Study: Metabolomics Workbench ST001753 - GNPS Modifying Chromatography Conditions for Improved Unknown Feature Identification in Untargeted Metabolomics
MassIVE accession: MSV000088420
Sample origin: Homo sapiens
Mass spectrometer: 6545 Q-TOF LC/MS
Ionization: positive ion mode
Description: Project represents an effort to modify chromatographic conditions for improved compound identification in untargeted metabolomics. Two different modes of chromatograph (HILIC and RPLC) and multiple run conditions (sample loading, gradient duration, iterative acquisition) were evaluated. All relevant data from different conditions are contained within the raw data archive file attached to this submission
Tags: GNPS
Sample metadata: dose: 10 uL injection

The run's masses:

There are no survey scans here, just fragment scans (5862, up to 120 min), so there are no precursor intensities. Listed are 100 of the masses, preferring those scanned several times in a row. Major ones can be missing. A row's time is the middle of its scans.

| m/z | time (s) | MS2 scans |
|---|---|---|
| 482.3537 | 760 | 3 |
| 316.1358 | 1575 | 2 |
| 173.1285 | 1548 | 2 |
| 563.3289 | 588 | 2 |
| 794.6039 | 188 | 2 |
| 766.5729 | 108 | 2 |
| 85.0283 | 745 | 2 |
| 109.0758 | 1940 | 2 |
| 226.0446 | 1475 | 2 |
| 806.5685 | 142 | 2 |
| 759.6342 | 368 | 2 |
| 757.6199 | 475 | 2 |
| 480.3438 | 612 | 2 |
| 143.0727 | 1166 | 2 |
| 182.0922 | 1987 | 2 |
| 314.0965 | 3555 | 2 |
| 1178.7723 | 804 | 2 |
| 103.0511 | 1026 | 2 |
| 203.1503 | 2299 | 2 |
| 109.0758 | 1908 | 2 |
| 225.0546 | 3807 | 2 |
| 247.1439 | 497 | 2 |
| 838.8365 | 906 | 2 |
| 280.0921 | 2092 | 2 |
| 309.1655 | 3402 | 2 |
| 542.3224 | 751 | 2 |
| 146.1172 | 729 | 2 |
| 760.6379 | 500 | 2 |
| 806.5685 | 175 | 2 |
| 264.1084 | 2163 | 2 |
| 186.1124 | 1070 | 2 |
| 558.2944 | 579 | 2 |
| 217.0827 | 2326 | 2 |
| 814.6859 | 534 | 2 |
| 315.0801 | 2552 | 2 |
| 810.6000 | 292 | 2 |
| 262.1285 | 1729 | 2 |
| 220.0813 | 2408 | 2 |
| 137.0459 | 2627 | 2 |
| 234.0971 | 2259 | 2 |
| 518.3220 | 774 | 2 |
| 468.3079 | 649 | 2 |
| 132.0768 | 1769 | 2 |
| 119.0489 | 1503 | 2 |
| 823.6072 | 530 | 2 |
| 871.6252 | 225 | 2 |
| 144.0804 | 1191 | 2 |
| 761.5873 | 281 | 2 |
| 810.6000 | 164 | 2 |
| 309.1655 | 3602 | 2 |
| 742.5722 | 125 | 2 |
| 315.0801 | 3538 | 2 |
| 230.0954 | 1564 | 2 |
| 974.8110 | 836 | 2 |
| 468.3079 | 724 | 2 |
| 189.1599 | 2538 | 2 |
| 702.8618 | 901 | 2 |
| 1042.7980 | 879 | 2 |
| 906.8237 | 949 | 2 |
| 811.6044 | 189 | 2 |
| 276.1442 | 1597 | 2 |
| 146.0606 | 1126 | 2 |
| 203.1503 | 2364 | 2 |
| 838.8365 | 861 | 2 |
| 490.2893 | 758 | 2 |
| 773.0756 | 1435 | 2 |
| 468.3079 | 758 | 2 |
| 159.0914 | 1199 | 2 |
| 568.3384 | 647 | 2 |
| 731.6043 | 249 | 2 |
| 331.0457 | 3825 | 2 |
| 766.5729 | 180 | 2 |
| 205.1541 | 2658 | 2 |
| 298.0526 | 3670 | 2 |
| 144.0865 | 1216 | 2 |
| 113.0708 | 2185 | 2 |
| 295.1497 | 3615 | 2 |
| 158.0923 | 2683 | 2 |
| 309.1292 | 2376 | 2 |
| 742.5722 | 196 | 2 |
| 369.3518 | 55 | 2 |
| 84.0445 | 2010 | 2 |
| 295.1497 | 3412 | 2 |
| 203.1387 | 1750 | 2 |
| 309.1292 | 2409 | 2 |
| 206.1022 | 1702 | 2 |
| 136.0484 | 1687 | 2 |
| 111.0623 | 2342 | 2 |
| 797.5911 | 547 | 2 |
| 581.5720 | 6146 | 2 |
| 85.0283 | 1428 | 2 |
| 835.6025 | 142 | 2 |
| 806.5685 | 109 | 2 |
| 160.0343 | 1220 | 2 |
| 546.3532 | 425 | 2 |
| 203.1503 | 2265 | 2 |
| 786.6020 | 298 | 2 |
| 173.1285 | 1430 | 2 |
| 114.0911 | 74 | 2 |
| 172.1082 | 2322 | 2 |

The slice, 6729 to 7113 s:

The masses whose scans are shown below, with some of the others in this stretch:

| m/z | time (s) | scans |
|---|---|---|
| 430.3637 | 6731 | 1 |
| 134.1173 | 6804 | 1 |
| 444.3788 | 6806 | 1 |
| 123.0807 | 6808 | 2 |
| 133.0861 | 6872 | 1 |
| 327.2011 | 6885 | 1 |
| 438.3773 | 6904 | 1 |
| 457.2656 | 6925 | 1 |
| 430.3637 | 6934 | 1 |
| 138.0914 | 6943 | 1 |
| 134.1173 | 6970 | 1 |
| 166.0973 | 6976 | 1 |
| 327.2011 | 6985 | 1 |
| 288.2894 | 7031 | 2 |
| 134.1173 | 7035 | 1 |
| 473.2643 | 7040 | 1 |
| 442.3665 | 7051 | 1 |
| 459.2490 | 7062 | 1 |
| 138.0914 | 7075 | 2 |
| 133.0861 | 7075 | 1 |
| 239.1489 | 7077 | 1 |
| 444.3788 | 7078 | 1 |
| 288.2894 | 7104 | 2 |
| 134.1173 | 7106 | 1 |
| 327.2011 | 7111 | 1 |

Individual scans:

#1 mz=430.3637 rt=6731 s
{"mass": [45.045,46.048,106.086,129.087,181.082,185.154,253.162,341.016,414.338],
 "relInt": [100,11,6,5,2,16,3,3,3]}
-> Small ions: 106.086 C4H12NO2+. Tentative formulas, best first: C23H48N3O4+ 0.44.

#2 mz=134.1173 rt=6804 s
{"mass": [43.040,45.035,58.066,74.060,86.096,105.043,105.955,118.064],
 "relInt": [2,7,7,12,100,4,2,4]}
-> C6H16NO2+; most likely C6H15NO2 as [M+H]+. No structure assigned. Confidence 0.88.
Peak assignments: 58.066 = C3H8N+ loss of C3H8O2; 74.060 = C3H8NO+ loss of C3H8O; 86.096 = C5H12N+ loss of CH4O2

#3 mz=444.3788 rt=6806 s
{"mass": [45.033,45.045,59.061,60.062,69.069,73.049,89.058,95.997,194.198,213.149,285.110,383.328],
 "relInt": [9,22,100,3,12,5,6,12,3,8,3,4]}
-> Tentative formulas, best first: C24H50N3O4+ 0.54. The first would be C24H49N3O4 as [M+H]+. Assuming C24H50N3O4+: fragment formulas: 213.149 C12H21O3+, 69.069 C5H9+, 59.061 C2H7N2+, 45.033 C2H5O+.

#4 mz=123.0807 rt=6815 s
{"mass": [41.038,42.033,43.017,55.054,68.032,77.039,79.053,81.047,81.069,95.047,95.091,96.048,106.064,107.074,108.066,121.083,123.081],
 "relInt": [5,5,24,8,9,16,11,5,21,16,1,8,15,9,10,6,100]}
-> C8H11O+; most likely C8H10O as [M+H]+. No structure assigned. Confidence 0.89.
Peak assignments: 41.038 = C3H5+ loss of C5H6O; 43.017 = C2H3O+ loss of C6H8; 55.054 = C4H7+ loss of C4H4O; 77.039 = C6H5+ loss of C2H6O; 79.053 = C6H7+ loss of C2H4O; 81.069 = C6H9+ loss of C2H2O; 123.081 = precursor
Possible structures for C8H10O [M+H]+ (probability): Ethyl phenyl ether, CCOc1ccccc1 36%; 4-Ethylphenol, CCc1ccc(O)cc1 4%; 5-methylbicyclo[3.2.0]hept-3-en-6-one, CC12C=CCC1CC2=O 3%; none of these 57%

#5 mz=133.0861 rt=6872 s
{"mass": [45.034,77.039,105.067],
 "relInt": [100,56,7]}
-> C6H13O3+; most likely C6H12O3 as [M+H]+. No structure assigned. Confidence 0.88.
Peak assignments: 45.034 = C2H5O+ loss of C4H8O2
Possible structures for C6H12O3 [M+H]+ (probability): Paraldehyde, CC1OC(C)OC(C)O1 35%; 2-(2-ethenoxyethoxy)ethanol, C=COCCOCCO 14%; 2-Hydroxy-4-methylpentanoic acid, CC(C)CC(O)C(=O)O 3%; none of these 48%

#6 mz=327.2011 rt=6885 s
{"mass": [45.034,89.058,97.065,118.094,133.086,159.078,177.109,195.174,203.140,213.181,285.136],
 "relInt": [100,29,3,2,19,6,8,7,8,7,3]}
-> [M+H]+ of C14H30O8; best candidate, uncertain: heptaethylene glycol, OCCOCCOCCOCCOCCOCCOCCO. This ion alone may not settle the call. Confidence 0.56.
Peak assignments: 45.034 = C2H5O+; 133.086 = C6H13O3+; 195.174 = C13H23O+

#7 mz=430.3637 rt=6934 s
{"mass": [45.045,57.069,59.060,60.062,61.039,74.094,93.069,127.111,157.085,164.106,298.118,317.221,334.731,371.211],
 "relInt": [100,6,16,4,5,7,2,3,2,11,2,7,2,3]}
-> Tentative formulas, best first: C23H48N3O4+ 0.56. The first would be C23H47N3O4 as [M+H]+. Assuming C23H48N3O4+: assigned ions: 164.106 C10H14NO+, 59.060 C2H7N2+, 57.069 C4H9+.

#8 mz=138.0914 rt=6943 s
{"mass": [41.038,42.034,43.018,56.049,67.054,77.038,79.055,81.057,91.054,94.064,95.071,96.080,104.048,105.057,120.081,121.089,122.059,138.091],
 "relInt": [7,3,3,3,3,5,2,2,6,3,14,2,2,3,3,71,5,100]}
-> C8H12NO+; most likely C8H11NO as [M+H]+. No structure assigned. Confidence 0.73.
Peak assignments: 41.038 = C3H5+ loss of C5H7NO; 43.018 = C2H3O+ loss of C6H9N; 56.049 = C3H6N+ loss of C5H6O; 77.038 = C6H5+ loss of C2H7NO; 91.054 = C7H7+ loss of CH5NO; 94.064 = C6H8N+ loss of C2H4O; 120.081 = C8H10N+ loss of H2O; 121.089 = C8H11N+•; 122.059 = C7H8NO+ loss of CH4; 138.091 = precursor
Possible structures (probability): 2,4,6-Trimethylpyridine 1-oxide, Cc1cc(C)[n+]([O-])c(C)c1 as [M+H]+ 25%; 1-hydroxy-2,4,5-trimethylpyridin-1-ium, Cc1cc(C)[n+](O)cc1C as [M]+ 13%; 1-hydroxy-2,3,6-trimethylpyridin-1-ium, Cc1ccc(C)[n+](O)c1C as [M]+ 9%; 1-hydroxy-2,3,4-trimethylpyridin-1-ium, Cc1cc[n+](O)c(C)c1C as [M]+ 7%; 2,3,5-trimethyl-1-oxidopyridin-1-ium, Cc1cc(C)c(C)[n+]([O-])c1 as [M+H]+ 4%; none of these 42%

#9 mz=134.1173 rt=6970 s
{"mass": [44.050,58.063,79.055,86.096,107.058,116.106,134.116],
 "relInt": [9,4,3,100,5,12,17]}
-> C6H16NO2+; most likely C6H15NO2 as [M+H]+. No structure assigned. Confidence 0.87.
Peak assignments: 44.050 = C2H6N+ loss of C4H10O2; 86.096 = C5H12N+ loss of CH4O2; 116.106 = C6H14NO+ loss of H2O; 134.116 = precursor

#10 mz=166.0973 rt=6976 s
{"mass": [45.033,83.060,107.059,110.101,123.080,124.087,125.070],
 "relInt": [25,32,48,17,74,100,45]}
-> Best ion formula, uncertain: C8H12N3O+.

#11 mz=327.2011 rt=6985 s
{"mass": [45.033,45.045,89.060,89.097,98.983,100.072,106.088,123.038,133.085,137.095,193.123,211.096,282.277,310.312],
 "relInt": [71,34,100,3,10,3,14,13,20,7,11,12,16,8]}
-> Likely heptaethylene glycol, OCCOCCOCCOCCOCCOCCOCCO or a close isomer (C14H30O8, [M+H]+). Confidence 0.81. Class: Organooxygen compounds.
Peak assignments: 45.033 = C2H5O+; 89.060 = C4H9O2+; 133.085 = C6H13O3+; 137.095 = C9H13O+; 211.096 = C11H15O4+
Possible structures for C14H30O8 [M+H]+ (probability): heptaethylene glycol, OCCOCCOCCOCCOCCOCCOCCO 46%; none of these 54%

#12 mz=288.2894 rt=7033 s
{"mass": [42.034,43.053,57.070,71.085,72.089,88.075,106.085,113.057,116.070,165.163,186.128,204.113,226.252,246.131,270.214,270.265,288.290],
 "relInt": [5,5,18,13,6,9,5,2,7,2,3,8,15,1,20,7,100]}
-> Ion formula C17H38NO2+; adduct and structure open. Confidence 0.93.
Peak assignments: 42.034 = C2H4N+; 43.053 = C3H7+; 57.070 = C4H9+; 71.085 = C5H11+; 88.075 = C4H10NO+; 106.085 = C4H12NO2+; 226.252 = C15H32N+ loss of C2H6O2; 288.290 = precursor

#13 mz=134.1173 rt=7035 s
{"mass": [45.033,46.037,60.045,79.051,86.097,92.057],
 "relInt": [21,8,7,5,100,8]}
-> C6H16NO2+; most likely C6H15NO2 as [M+H]+. No structure assigned. Confidence 0.88.
Peak assignments: 45.033 = C2H5O+ loss of C4H11NO; 60.045 = C2H6NO+ loss of C4H10O; 86.097 = C5H12N+ loss of CH4O2

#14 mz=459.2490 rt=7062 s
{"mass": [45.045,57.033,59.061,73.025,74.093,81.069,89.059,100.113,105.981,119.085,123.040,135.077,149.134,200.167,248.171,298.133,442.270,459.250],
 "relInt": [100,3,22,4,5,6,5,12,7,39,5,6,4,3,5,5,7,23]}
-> Small ions: 119.085 C9H11+, 81.069 C6H9+.

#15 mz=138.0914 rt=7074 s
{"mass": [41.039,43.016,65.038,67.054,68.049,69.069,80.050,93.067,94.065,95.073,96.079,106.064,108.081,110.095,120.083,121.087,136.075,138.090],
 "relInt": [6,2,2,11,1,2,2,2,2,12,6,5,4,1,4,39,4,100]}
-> Best ion formula, uncertain: C8H12NO+. The call may need more than this one scan. Confidence 0.84.
Peak assignments: 41.039 = C3H5+ loss of C5H7NO; 65.038 = C5H5+ loss of C3H7NO; 67.054 = C5H7+ loss of C3H5NO; 69.069 = C5H9+ loss of C3H3NO; 80.050 = C5H6N+ loss of C3H6O; 94.065 = C6H8N+ loss of C2H4O; 108.081 = C7H10N+ loss of CH2O; 121.087 = C8H11N+•; 138.090 = precursor
Possible structures (probability): 2,4,6-Trimethylpyridine 1-oxide, Cc1cc(C)[n+]([O-])c(C)c1 as [M+H]+ 18%; 1-hydroxy-2,4,5-trimethylpyridin-1-ium, Cc1cc(C)[n+](O)cc1C as [M]+ 9%; 1-hydroxy-2,3,6-trimethylpyridin-1-ium, Cc1ccc(C)[n+](O)c1C as [M]+ 7%; 1-hydroxy-2,3,4-trimethylpyridin-1-ium, Cc1cc[n+](O)c(C)c1C as [M]+ 5%; 2,3,5-trimethyl-1-oxidopyridin-1-ium, Cc1cc(C)c(C)[n+]([O-])c1 as [M+H]+ 3%; none of these 58%

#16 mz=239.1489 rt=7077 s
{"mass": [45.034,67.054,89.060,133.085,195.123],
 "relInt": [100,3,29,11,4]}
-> Likely pentaethylene glycol, OCCOCCOCCOCCOCCO or a close isomer (C10H22O6, [M+H]+). Confidence 0.80.
Peak assignments: 45.034 = C2H5O+; 89.060 = C4H9O2+; 133.085 = C6H13O3+; 195.123 = C8H19O5+ loss of C2H4O
Possible structures for C10H22O6 [M+H]+ (probability): pentaethylene glycol, OCCOCCOCCOCCOCCO 33%; none of these 67%

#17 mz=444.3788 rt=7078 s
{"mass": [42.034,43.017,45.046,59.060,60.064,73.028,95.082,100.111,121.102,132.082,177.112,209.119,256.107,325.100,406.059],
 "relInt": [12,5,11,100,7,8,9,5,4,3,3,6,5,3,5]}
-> Tentative formulas, best first: C24H50N3O4+ 0.53. The first would be C24H49N3O4 as [M+H]+. Assuming C24H50N3O4+: assigned product ions: 73.028 C3H5O2+, 59.060 C2H7N2+, 43.017 C2H3O+, 42.034 C2H4N+.

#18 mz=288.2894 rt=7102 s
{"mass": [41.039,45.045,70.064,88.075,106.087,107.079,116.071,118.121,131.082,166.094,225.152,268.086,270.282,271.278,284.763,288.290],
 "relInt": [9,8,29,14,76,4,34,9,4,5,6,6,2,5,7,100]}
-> Ion formula C17H38NO2+; adduct and structure open. Confidence 0.98.
Peak assignments: 41.039 = C3H5+; 70.064 = C4H8N+; 88.075 = C4H10NO+; 106.087 = C4H12NO2+; 288.290 = precursor

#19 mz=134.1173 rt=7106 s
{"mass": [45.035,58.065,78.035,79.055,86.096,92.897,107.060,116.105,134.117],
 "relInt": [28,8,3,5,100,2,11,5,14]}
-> Best ion formula, uncertain: C6H16NO2+. The call may need more than this one scan. Confidence 0.84.
Peak assignments: 58.065 = C3H8N+ loss of C3H8O2; 86.096 = C5H12N+ loss of CH4O2; 134.117 = precursor

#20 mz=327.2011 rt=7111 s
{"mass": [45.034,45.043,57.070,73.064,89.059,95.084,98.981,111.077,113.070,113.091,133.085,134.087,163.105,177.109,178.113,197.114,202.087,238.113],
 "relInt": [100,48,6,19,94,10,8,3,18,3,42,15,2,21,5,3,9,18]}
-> Likely heptaethylene glycol, OCCOCCOCCOCCOCCOCCOCCO or a close isomer (C14H30O8, [M+H]+). Confidence 0.81.
Peak assignments: 45.034 = C2H5O+; 57.070 = C4H9+; 73.064 = C4H9O+; 89.059 = C4H9O2+; 133.085 = C6H13O3+
Possible structures for C14H30O8 [M+H]+ (probability): heptaethylene glycol, OCCOCCOCCOCCOCCOCCOCCO 45%; none of these 55%

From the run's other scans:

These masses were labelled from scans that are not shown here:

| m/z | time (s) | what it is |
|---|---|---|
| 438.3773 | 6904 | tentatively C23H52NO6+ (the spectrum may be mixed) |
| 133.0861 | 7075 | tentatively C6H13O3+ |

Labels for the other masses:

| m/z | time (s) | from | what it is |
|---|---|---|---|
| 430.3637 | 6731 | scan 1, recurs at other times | unassigned (perhaps background, or a peak's tail) |
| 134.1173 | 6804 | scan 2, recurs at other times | probably C6H15NO2 [M+H]+ (perhaps background, or a peak's tail) |
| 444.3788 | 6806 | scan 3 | unassigned |
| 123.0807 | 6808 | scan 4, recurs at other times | probably C8H10O [M+H]+ (perhaps background, or a peak's tail) |
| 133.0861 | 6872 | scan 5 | probably C6H12O3 [M+H]+ |
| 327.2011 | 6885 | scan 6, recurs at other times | tentatively heptaethylene glycol, C14H30O8 [M+H]+, usually a lab contaminant (perhaps background, or a peak's tail) |
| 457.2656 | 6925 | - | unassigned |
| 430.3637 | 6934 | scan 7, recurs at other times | unassigned (perhaps background, or a peak's tail) |
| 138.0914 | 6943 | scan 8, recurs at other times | probably C8H11NO [M+H]+ (perhaps background, or a peak's tail) |
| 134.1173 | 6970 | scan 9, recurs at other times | probably C6H15NO2 [M+H]+ (perhaps background, or a peak's tail) |
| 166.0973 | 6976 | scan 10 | tentatively C8H12N3O+ |
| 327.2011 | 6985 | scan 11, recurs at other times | likely heptaethylene glycol or an isomer, C14H30O8 [M+H]+, usually a lab contaminant (perhaps background, or a peak's tail) |
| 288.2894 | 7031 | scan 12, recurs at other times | C17H38NO2+ (perhaps background, or a peak's tail) |
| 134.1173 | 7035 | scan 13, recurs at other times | probably C6H15NO2 [M+H]+ (perhaps background, or a peak's tail) |
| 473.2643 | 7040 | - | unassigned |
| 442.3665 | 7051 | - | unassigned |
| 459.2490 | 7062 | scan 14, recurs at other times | unassigned (perhaps background, or a peak's tail) |
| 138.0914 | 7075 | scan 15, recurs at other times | tentatively C8H12NO+ (perhaps background, or a peak's tail) |
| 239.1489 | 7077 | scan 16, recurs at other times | likely pentaethylene glycol or an isomer, C10H22O6 [M+H]+, usually a lab contaminant (perhaps background, or a peak's tail) |
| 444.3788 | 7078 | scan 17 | unassigned |
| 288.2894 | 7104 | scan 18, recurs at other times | C17H38NO2+ (perhaps background, or a peak's tail) |
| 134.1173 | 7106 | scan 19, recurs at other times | tentatively C6H16NO2+ (perhaps background, or a peak's tail) |
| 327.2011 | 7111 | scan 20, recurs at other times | likely heptaethylene glycol or an isomer, C14H30O8 [M+H]+, usually a lab contaminant (perhaps background, or a peak's tail) |